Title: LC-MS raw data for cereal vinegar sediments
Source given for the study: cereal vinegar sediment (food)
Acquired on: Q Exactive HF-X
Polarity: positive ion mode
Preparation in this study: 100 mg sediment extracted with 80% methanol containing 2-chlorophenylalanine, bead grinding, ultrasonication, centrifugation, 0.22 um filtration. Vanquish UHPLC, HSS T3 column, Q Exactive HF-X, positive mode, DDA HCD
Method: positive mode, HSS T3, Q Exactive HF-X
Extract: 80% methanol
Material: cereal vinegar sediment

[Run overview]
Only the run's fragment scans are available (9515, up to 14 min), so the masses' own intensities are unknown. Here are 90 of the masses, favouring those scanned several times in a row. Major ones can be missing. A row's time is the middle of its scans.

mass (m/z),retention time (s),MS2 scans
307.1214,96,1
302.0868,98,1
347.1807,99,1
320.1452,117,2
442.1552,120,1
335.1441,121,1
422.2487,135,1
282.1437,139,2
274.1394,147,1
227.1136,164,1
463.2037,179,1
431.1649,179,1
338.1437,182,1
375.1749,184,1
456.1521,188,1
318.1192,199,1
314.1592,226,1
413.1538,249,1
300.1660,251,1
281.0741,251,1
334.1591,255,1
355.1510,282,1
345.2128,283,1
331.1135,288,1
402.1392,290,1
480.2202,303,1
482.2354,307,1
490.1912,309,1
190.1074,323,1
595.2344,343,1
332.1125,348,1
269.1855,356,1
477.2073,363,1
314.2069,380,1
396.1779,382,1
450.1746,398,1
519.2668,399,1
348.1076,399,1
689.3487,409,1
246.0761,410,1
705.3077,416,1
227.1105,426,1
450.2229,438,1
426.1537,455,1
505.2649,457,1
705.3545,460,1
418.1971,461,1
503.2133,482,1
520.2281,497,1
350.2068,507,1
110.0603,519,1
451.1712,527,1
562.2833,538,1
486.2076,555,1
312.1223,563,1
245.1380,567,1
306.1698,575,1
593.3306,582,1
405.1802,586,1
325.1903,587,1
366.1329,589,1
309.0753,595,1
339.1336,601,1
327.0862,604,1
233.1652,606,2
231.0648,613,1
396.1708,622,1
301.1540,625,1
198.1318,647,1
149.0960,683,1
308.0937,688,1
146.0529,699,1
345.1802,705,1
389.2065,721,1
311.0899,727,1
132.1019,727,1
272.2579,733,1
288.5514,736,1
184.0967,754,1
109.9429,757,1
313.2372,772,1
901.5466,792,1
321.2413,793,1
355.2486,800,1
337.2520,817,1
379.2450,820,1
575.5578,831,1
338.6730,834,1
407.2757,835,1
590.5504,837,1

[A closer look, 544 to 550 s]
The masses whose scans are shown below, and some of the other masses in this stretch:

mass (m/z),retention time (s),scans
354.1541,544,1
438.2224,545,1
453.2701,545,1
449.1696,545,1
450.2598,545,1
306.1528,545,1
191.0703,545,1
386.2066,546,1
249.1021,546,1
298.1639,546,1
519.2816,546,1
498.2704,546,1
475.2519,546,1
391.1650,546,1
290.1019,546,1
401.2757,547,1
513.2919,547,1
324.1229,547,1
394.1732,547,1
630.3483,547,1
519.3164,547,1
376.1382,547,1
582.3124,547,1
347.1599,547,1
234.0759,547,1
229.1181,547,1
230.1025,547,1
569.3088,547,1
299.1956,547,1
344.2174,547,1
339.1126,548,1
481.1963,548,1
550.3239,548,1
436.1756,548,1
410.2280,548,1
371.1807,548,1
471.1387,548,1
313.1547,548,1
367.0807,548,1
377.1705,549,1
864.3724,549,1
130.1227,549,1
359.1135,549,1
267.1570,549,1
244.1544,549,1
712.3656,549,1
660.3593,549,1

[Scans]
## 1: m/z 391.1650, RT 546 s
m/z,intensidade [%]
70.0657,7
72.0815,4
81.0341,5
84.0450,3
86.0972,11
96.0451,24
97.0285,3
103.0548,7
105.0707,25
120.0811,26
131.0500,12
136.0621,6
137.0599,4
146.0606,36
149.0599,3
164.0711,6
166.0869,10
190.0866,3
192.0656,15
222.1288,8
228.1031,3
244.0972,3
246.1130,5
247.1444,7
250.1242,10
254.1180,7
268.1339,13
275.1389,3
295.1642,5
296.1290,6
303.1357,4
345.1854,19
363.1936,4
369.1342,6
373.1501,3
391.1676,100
Formula candidates: C23H23N2O4+ 0.60. Top candidate: [M+H]+ of C23H22N2O4. Under C23H23N2O4+: fragments: 303.1357 C16H19N2O4+, 296.1290 C18H18NO3+, 268.1339 C17H18NO2+, 254.1180 C16H16NO2+, 250.1242 C17H16NO+, 246.1130 C14H16NO3+, 244.0972 C14H14NO3+, 228.1031 C14H14NO2+, 222.1288 C16H16N+, 192.0656 C10H10NO3+, 190.0866 C11H12NO2+, 166.0869 C9H12NO2+, 164.0711 C9H10NO2+, 149.0599 C9H9O2+, 146.0606 C9H8NO+, 137.0599 C8H9O2+, 131.0500 C9H7O+, 120.0811 C8H10N+, 105.0707 C8H9+, 103.0548 C8H7+, 97.0285 C5H5O2+, 96.0451 C5H6NO+, 86.0972 C5H12N+, 84.0450 C4H6NO+, 81.0341 C5H5O+, 72.0815 C4H10N+, 70.0657 C4H8N+.

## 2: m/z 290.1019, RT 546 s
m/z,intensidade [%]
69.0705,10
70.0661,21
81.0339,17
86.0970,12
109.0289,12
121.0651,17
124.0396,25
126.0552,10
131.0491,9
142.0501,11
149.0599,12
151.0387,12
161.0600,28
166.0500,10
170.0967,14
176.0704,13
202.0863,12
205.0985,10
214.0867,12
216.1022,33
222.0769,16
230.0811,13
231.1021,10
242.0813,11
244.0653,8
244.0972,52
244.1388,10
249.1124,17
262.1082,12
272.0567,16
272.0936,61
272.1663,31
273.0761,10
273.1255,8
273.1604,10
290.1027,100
Ion formula C15H16NO5+; adduct and structure open. Estimated probability 0.98.
Annotated peaks:
  m/z 69.0705 C5H9+
  m/z 70.0661 C4H8N+
  m/z 81.0339 C5H5O+
  m/z 109.0289 C6H5O2+
  m/z 121.0651 C8H9O+
  m/z 124.0396 C6H6NO2+
  m/z 126.0552 C6H8NO2+
  m/z 131.0491 C9H7O+
  m/z 142.0501 C6H8NO3+
  m/z 149.0599 C9H9O2+
  m/z 151.0387 C8H7O3+
  m/z 161.0600 C10H9O2+
  m/z 166.0500 C8H8NO3+
  m/z 170.0967 C12H12N+
  m/z 202.0863 C12H12NO2+ (loss of C3H4O3)
  m/z 214.0867 C13H12NO2+ (loss of C2H4O3)
  m/z 216.1022 C13H14NO2+ (loss of C2H2O3)
  m/z 222.0769 C11H12NO4+ (loss of C4H4O)
  m/z 231.1021 C14H15O3+ (loss of CHNO2)
  m/z 244.0972 C14H14NO3+ (loss of CH2O2)
  m/z 262.1082 C14H16NO4+ (loss of CO)
  m/z 272.0936 C15H14NO4+ (loss of H2O)
  m/z 273.0761 C15H13O5+ (loss of NH3)
  m/z 290.1027 precursor

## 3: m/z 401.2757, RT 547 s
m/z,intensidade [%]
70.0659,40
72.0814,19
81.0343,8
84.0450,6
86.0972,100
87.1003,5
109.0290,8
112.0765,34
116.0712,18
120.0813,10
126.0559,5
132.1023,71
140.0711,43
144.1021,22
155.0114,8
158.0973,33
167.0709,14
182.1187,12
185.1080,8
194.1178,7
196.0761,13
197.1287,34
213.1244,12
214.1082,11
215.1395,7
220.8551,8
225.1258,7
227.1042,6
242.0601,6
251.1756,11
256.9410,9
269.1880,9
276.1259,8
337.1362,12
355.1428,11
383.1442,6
By mass alone: 158.0973 C11H12N+, 140.0711 C7H10NO2+, 132.1023 C6H14NO2+, 126.0559 C6H8NO2+, 120.0813 C8H10N+, 116.0712 C5H10NO2+, 112.0765 C6H10NO+, 109.0290 C6H5O2+, 86.0972 C5H12N+, 84.0450 C4H6NO+, 81.0343 C5H5O+, 72.0814 C4H10N+, 70.0659 C4H8N+. Possible markers: 86.0972 (leucine or isoleucine immonium), 70.0659 (proline immonium). Formula candidates: C19H37N4O5+ 0.40.

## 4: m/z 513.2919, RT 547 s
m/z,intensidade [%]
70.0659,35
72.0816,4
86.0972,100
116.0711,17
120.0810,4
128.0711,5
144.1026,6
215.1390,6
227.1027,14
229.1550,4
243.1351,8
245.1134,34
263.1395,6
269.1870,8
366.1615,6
Ion C24H41N4O8+, likely [M+H]+ of C24H40N4O8; structure open. Estimated probability 0.97. Class: Carboxylic acids and derivatives.
Annotated peaks:
  m/z 70.0659 C4H8N+
  m/z 72.0816 C4H10N+
  m/z 86.0972 C5H12N+
  m/z 116.0711 C5H10NO2+
  m/z 120.0810 C8H10N+
  m/z 128.0711 C6H10NO2+
  m/z 144.1026 C7H14NO2+
  m/z 215.1390 C10H19N2O3+
  m/z 227.1027 C10H15N2O4+
  m/z 229.1550 C11H21N2O3+
  m/z 243.1351 C11H19N2O4+
  m/z 245.1134 C10H17N2O5+
  m/z 263.1395 C14H19N2O3+
  m/z 269.1870 C14H25N2O3+

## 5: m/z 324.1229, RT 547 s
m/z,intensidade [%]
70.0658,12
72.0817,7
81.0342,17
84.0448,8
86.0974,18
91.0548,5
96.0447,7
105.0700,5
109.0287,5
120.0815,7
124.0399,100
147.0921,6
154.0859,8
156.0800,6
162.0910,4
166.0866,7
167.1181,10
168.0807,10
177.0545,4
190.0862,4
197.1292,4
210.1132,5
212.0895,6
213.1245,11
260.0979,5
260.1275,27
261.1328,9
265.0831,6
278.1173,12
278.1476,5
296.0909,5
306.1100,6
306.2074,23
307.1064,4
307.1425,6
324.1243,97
Tentative composition C19H18NO4+. Another ion of the same compound would help confirm this. Estimated probability 0.69.
Annotated peaks:
  m/z 70.0658 C4H8N+
  m/z 72.0817 C4H10N+
  m/z 81.0342 C5H5O+
  m/z 84.0448 C4H6NO+
  m/z 91.0548 C7H7+
  m/z 96.0447 C5H6NO+
  m/z 105.0700 C8H9+
  m/z 109.0287 C6H5O2+
  m/z 120.0815 C8H10N+
  m/z 124.0399 C6H6NO2+
  m/z 166.0866 C9H12NO2+
  m/z 168.0807 C12H10N+
  m/z 177.0545 C10H9O3+
  m/z 190.0862 C11H12NO2+
  m/z 324.1243 precursor

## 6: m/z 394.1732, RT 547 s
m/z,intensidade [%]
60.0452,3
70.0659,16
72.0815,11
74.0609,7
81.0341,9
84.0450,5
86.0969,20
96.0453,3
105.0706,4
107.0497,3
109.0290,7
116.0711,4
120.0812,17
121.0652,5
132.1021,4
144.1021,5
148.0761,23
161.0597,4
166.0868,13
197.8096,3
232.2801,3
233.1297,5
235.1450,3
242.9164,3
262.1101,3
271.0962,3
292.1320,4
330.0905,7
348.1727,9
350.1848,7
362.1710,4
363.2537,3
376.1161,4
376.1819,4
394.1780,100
Tentative composition C22H24N3O4+. Estimated probability 0.69.
Annotated peaks:
  m/z 60.0452 C2H6NO+
  m/z 70.0659 C4H8N+
  m/z 72.0815 C4H10N+
  m/z 74.0609 C3H8NO+
  m/z 81.0341 C5H5O+
  m/z 84.0450 C4H6NO+
  m/z 86.0969 C5H12N+
  m/z 96.0453 C5H6NO+
  m/z 105.0706 C8H9+
  m/z 107.0497 C7H7O+
  m/z 109.0290 C6H5O2+
  m/z 116.0711 C5H10NO2+
  m/z 120.0812 C8H10N+
  m/z 121.0652 C8H9O+
  m/z 132.1021 C6H14NO2+
  m/z 144.1021 C7H14NO2+
  m/z 148.0761 C9H10NO+
  m/z 161.0597 C10H9O2+
  m/z 166.0868 C9H12NO2+
  m/z 233.1297 C13H17N2O2+
  m/z 235.1450 C13H19N2O2+
  m/z 271.0962 C14H13N3O3+•
  m/z 348.1727 C21H22N3O2+ (loss of CH2O2)
  m/z 394.1780 precursor

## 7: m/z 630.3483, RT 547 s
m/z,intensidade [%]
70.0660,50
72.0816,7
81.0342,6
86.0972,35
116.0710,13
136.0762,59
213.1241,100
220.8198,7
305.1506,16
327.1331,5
Ion C32H48N5O8+, likely [M+H]+ of C32H47N5O8; structure open. Estimated probability 0.97. Class: Polypeptides.
Annotated peaks:
  m/z 70.0660 C4H8N+
  m/z 72.0816 C4H10N+
  m/z 81.0342 C5H5O+
  m/z 86.0972 C5H12N+
  m/z 116.0710 C5H10NO2+
  m/z 136.0762 C8H10NO+
  m/z 213.1241 C10H17N2O3+
  m/z 305.1506 C16H21N2O4+

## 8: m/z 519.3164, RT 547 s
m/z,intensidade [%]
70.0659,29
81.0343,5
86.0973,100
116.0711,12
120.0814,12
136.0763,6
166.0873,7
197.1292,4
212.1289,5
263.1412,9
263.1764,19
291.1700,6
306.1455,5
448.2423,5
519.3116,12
Ion C27H43N4O6+, likely [M+H]+ of C27H42N4O6; structure open. Estimated probability 0.81.
Annotated peaks:
  m/z 70.0659 C4H8N+
  m/z 81.0343 C5H5O+
  m/z 86.0973 C5H12N+
  m/z 116.0711 C5H10NO2+
  m/z 120.0814 C8H10N+
  m/z 136.0763 C8H10NO+
  m/z 166.0873 C9H12NO2+
  m/z 197.1292 C10H17N2O2+
  m/z 212.1289 C11H18NO3+
  m/z 263.1412 C14H19N2O3+
  m/z 263.1764 C15H23N2O2+
  m/z 306.1455 C15H20N3O4+

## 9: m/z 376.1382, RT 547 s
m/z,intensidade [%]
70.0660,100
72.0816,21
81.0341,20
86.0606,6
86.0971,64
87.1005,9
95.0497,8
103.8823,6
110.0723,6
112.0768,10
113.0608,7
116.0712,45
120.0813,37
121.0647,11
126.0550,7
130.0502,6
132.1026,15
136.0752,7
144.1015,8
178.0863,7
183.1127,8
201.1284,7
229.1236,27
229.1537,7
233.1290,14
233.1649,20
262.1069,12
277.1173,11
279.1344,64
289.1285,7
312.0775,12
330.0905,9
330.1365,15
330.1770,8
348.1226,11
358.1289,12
Losses from the precursor: H2O to 358.1289. By mass alone: 132.1026 C6H14NO2+, 130.0502 C5H8NO3+, 120.0813 C8H10N+, 116.0712 C5H10NO2+, 113.0608 C6H9O2+, 112.0768 C6H10NO+, 95.0497 C6H7O+, 86.0971 C5H12N+, 86.0606 C4H8NO+, 81.0341 C5H5O+, 72.0816 C4H10N+, 70.0660 C4H8N+. Possible markers: 120.0813 (phenylalanine immonium), 86.0971 (leucine or isoleucine immonium), 70.0660 (proline immonium).

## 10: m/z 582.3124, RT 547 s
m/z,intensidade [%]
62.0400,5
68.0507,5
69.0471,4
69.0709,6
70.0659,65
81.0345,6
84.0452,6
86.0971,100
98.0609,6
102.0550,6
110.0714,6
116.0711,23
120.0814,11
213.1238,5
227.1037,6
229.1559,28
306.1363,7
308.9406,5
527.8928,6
Ion C27H44N5O9+, likely [M+H]+ of C27H43N5O9; structure open. Estimated probability 0.85.
Annotated peaks:
  m/z 68.0507 C4H6N+
  m/z 69.0709 C5H9+
  m/z 70.0659 C4H8N+
  m/z 81.0345 C5H5O+
  m/z 84.0452 C4H6NO+
  m/z 86.0971 C5H12N+
  m/z 98.0609 C5H8NO+
  m/z 102.0550 C4H8NO2+
  m/z 110.0714 C5H8N3+
  m/z 116.0711 C5H10NO2+
  m/z 120.0814 C8H10N+
  m/z 213.1238 C10H17N2O3+
  m/z 227.1037 C10H15N2O4+
  m/z 229.1559 C11H21N2O3+
  m/z 306.1363 C17H16N5O+

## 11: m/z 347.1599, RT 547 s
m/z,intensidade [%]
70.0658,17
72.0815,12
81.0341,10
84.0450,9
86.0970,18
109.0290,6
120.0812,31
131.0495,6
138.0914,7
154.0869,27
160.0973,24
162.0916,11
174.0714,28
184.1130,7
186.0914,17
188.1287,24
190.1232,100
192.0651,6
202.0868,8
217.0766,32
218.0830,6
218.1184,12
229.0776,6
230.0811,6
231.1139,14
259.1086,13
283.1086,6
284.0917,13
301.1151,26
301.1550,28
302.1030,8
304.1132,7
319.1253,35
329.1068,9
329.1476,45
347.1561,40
Ion C18H23N2O5+, likely [M+H]+ of C18H22N2O5; structure open. Estimated probability 0.83.
Annotated peaks:
  m/z 70.0658 C4H8N+
  m/z 72.0815 C4H10N+
  m/z 81.0341 C5H5O+
  m/z 84.0450 C4H6NO+
  m/z 86.0970 C5H12N+
  m/z 109.0290 C6H5O2+
  m/z 120.0812 C8H10N+
  m/z 131.0495 C9H7O+
  m/z 138.0914 C8H12NO+
  m/z 154.0869 C8H12NO2+
  m/z 160.0973 C7H14NO3+
  m/z 162.0916 C10H12NO+
  m/z 184.1130 C13H14N+
  m/z 186.0914 C12H12NO+
  m/z 188.1287 C9H18NO3+
  m/z 190.1232 C12H16NO+
  m/z 202.0868 C12H12NO2+
  m/z 217.0766 C15H9N2+
  m/z 218.0830 C12H12NO3+
  m/z 218.1184 C13H16NO2+
  m/z 229.0776 C16H9N2+
  m/z 231.1139 C13H15N2O2+
  m/z 259.1086 C14H15N2O3+ (loss of C4H8O2)
  m/z 283.1086 C16H15N2O3+
  m/z 301.1550 C17H21N2O3+ (loss of CH2O2)
  m/z 302.1030 C16H16NO5+ (loss of C2H7N)

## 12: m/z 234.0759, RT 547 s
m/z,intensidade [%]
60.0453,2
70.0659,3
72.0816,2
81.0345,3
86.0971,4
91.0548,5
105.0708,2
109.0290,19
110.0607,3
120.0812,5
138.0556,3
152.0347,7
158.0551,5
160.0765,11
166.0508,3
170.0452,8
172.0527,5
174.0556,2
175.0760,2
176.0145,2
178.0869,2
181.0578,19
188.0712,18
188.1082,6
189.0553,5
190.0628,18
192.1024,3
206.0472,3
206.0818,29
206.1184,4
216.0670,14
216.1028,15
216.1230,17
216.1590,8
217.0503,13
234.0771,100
Ion formula C12H12NO4+; adduct and structure open. Estimated probability 1.00.
Annotated peaks:
  m/z 60.0453 C2H6NO+
  m/z 70.0659 C4H8N+
  m/z 81.0345 C5H5O+
  m/z 91.0548 C7H7+
  m/z 105.0708 C8H9+
  m/z 109.0290 C6H5O2+
  m/z 110.0607 C6H8NO+
  m/z 120.0812 C8H10N+
  m/z 138.0556 C7H8NO2+ (loss of C5H4O2)
  m/z 152.0347 C7H6NO3+ (loss of C5H6O)
  m/z 160.0765 C10H10NO+ (loss of C2H2O3)
  m/z 166.0508 C8H8NO3+ (loss of C4H4O)
  m/z 170.0452 C7H8NO4+ (loss of C5H4)
  m/z 172.0527 C11H8O2+•
  m/z 174.0556 C10H8NO2+ (loss of C2H4O2)
  m/z 175.0760 C11H11O2+ (loss of CHNO2)
  m/z 178.0869 C10H12NO2+ (loss of C2O2)
  m/z 188.0712 C11H10NO2+ (loss of CH2O2)
  m/z 189.0553 C11H9O3+ (loss of CH3NO)
  m/z 190.0628 C11H10O3+•
  m/z 206.0818 C11H12NO3+ (loss of CO)
  m/z 216.0670 C12H10NO3+ (loss of H2O)
  m/z 217.0503 C12H9O4+ (loss of NH3)
  m/z 234.0771 precursor

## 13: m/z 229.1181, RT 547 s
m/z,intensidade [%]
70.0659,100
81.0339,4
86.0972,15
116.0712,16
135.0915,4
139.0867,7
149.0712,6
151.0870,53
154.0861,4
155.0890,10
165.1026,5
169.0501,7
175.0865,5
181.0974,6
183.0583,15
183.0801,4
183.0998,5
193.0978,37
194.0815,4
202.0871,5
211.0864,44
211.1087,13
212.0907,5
Ion C10H17N2O4+, likely [M+H]+ of C10H16N2O4; structure open. Estimated probability 0.84.
Annotated peaks:
  m/z 70.0659 C4H8N+
  m/z 81.0339 C5H5O+
  m/z 86.0972 C5H12N+
  m/z 116.0712 C5H10NO2+
  m/z 135.0915 C8H11N2+ (loss of C2H6O4)
  m/z 139.0867 C7H11N2O+ (loss of C3H6O3)
  m/z 149.0712 C8H9N2O+
  m/z 151.0870 C8H11N2O+ (loss of C2H6O3)
  m/z 154.0861 C8H12NO2+ (loss of C2H5NO2)
  m/z 165.1026 C9H13N2O+ (loss of CH2O2 + H2O)
  m/z 169.0501 C8H9O4+ (loss of C2H8N2)
  m/z 175.0865 C10H11N2O+ (loss of 3 H2O)
  m/z 181.0974 C9H13N2O2+ (loss of CH4O2)
  m/z 193.0978 C10H13N2O2+ (loss of 2 H2O)
  m/z 194.0815 C10H12NO3+ (loss of H2O + NH3)
  m/z 211.1087 C10H15N2O3+ (loss of H2O)

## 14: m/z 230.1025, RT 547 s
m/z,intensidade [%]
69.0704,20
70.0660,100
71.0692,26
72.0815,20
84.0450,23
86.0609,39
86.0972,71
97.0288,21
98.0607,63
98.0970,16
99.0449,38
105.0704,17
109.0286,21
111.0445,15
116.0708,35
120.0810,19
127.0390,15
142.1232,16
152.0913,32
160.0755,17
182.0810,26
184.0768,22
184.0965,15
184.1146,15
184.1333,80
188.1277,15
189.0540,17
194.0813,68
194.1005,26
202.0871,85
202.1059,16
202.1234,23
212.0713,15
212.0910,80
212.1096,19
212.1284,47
Tentative composition C10H16NO5+. Estimated probability 0.80.
Annotated peaks:
  m/z 69.0704 C5H9+
  m/z 70.0660 C4H8N+
  m/z 72.0815 C4H10N+
  m/z 84.0450 C4H6NO+
  m/z 86.0609 C4H8NO+
  m/z 86.0972 C5H12N+
  m/z 97.0288 C5H5O2+
  m/z 98.0607 C5H8NO+
  m/z 98.0970 C6H12N+
  m/z 99.0449 C5H7O2+
  m/z 105.0704 C8H9+
  m/z 109.0286 C6H5O2+
  m/z 111.0445 C6H7O2+
  m/z 116.0708 C5H10NO2+
  m/z 120.0810 C8H10N+
  m/z 127.0390 C6H7O3+
  m/z 142.1232 C8H16NO+ (loss of C2O4)
  m/z 182.0810 C9H12NO3+ (loss of CH4O2)
  m/z 194.0813 C10H12NO3+ (loss of 2 H2O)

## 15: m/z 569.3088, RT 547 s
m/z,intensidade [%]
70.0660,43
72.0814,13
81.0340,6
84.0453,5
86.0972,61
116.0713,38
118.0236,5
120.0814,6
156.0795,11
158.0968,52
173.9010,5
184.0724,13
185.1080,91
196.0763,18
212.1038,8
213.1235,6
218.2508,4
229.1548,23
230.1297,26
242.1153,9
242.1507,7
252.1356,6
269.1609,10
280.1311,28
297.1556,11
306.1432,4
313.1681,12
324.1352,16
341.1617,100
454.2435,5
Ion C29H41N6O6+, likely [M+H]+ of C29H40N6O6; structure open. Estimated probability 0.96.
Annotated peaks:
  m/z 70.0660 C4H8N+
  m/z 72.0814 C4H10N+
  m/z 81.0340 C5H5O+
  m/z 84.0453 C4H6NO+
  m/z 86.0972 C5H12N+
  m/z 116.0713 C5H10NO2+
  m/z 120.0814 C8H10N+
  m/z 158.0968 C11H12N+
  m/z 185.1080 C12H13N2+
  m/z 196.0763 C13H10NO+
  m/z 212.1038 C9H14N3O3+
  m/z 213.1235 C10H17N2O3+
  m/z 229.1548 C11H21N2O3+
  m/z 230.1297 C13H16N3O+
  m/z 242.1153 C10H16N3O4+
  m/z 242.1507 C11H20N3O3+
  m/z 252.1356 C12H18N3O3+
  m/z 280.1311 C13H18N3O4+
  m/z 306.1432 C10H20N5O6+
  m/z 313.1681 C17H21N4O2+
  m/z 324.1352 C18H18N3O3+
  m/z 341.1617 C18H21N4O3+

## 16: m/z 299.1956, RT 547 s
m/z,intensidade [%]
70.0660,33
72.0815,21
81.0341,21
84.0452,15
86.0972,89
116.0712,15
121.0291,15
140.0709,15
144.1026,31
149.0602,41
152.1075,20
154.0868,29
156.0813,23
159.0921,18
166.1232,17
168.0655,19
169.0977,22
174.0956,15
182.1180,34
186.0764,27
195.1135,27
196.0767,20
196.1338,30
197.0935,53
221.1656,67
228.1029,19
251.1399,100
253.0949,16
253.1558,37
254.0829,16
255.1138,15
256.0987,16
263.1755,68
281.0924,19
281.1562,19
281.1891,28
Losses from the precursor: 2 H2O to 263.1755, C2H6O to 253.1558. By mass alone: 169.0977 C8H13N2O2+, 166.1232 C10H16NO+, 154.0868 C8H12NO2+, 152.1075 C9H14NO+, 144.1026 C7H14NO2+, 140.0709 C7H10NO2+, 116.0712 C5H10NO2+, 86.0972 C5H12N+, 84.0452 C4H6NO+, 81.0341 C5H5O+, 72.0815 C4H10N+, 70.0660 C4H8N+. Possible markers: 86.0972 (leucine or isoleucine immonium), 70.0660 (proline immonium).

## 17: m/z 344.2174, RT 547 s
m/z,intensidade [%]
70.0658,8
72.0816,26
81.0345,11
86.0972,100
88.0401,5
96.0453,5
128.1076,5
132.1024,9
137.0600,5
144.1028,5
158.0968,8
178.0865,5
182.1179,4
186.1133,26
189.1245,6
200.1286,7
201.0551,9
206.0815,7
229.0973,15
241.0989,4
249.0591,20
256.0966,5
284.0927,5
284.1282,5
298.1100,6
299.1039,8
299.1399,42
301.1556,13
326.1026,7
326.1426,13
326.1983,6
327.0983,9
Tentative composition C16H30N3O5+. Estimated probability 0.56.
Annotated peaks:
  m/z 70.0658 C4H8N+
  m/z 72.0816 C4H10N+
  m/z 81.0345 C5H5O+
  m/z 86.0972 C5H12N+
  m/z 88.0401 C3H6NO2+
  m/z 96.0453 C5H6NO+
  m/z 128.1076 C7H14NO+
  m/z 132.1024 C6H14NO2+
  m/z 137.0600 C8H9O2+
  m/z 144.1028 C7H14NO2+
  m/z 158.0968 C11H12N+
  m/z 178.0865 C10H12NO2+
  m/z 182.1179 C10H16NO2+
  m/z 186.1133 C9H16NO3+
  m/z 189.1245 C8H17N2O3+
  m/z 200.1286 C10H18NO3+

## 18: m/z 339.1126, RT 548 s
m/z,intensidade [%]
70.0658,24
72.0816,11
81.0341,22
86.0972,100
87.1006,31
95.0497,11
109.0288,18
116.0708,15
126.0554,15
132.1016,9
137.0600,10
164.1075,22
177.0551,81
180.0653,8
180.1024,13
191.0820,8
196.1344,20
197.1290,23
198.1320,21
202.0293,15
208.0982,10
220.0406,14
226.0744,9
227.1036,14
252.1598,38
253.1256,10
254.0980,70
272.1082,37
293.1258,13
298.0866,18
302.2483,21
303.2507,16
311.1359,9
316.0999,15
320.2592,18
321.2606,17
By mass alone: 164.1075 C10H14NO+, 126.0554 C6H8NO2+, 116.0708 C5H10NO2+, 109.0288 C6H5O2+, 95.0497 C6H7O+, 86.0972 C5H12N+, 81.0341 C5H5O+, 72.0816 C4H10N+, 70.0658 C4H8N+. Possible markers: 86.0972 (leucine or isoleucine immonium), 70.0658 (proline immonium).

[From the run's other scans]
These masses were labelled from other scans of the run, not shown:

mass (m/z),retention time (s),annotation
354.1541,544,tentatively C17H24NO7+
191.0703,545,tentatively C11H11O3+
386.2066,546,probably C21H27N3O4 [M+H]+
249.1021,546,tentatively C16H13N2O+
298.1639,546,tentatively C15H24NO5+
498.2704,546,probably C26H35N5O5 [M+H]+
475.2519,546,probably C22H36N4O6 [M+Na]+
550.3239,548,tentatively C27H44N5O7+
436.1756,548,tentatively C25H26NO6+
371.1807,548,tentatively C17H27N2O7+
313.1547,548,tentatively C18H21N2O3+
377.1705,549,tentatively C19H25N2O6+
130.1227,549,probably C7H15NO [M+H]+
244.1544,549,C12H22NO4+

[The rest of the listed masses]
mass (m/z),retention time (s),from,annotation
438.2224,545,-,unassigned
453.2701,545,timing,probably [M+H]+ of the molecule that gives 475.2519 (C22H36N4O6)
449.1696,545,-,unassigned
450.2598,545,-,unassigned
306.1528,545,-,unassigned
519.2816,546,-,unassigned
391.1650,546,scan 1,unassigned
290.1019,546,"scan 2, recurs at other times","C15H16NO5+ (perhaps background, or a peak's tail)"
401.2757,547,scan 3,unassigned
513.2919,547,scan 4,probably C24H40N4O8 [M+H]+
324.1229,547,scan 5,tentatively C19H18NO4+
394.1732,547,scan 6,tentatively C22H24N3O4+
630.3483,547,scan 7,probably C32H47N5O8 [M+H]+
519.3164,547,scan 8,probably C27H42N4O6 [M+H]+
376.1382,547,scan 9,unassigned
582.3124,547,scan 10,probably C27H43N5O9 [M+H]+
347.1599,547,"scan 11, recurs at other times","probably C18H22N2O5 [M+H]+ (perhaps background, or a peak's tail)"
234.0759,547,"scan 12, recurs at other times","C12H12NO4+ (perhaps background, or a peak's tail)"
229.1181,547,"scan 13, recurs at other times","probably C10H16N2O4 [M+H]+ (perhaps background, or a peak's tail)"
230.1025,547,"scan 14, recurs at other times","tentatively C10H16NO5+ (perhaps background, or a peak's tail)"
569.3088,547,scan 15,probably C29H40N6O6 [M+H]+
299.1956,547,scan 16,unassigned
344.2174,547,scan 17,tentatively C16H30N3O5+
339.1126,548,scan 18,unassigned
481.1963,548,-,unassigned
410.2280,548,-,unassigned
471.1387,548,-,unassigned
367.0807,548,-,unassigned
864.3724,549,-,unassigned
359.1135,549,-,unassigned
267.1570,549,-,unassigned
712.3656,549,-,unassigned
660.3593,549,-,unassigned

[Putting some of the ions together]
- At 546 s, 2 masses probably come from one molecule, C22H36N4O6: 475.2519 [M+Na]+ and 453.2701 [M+H]+.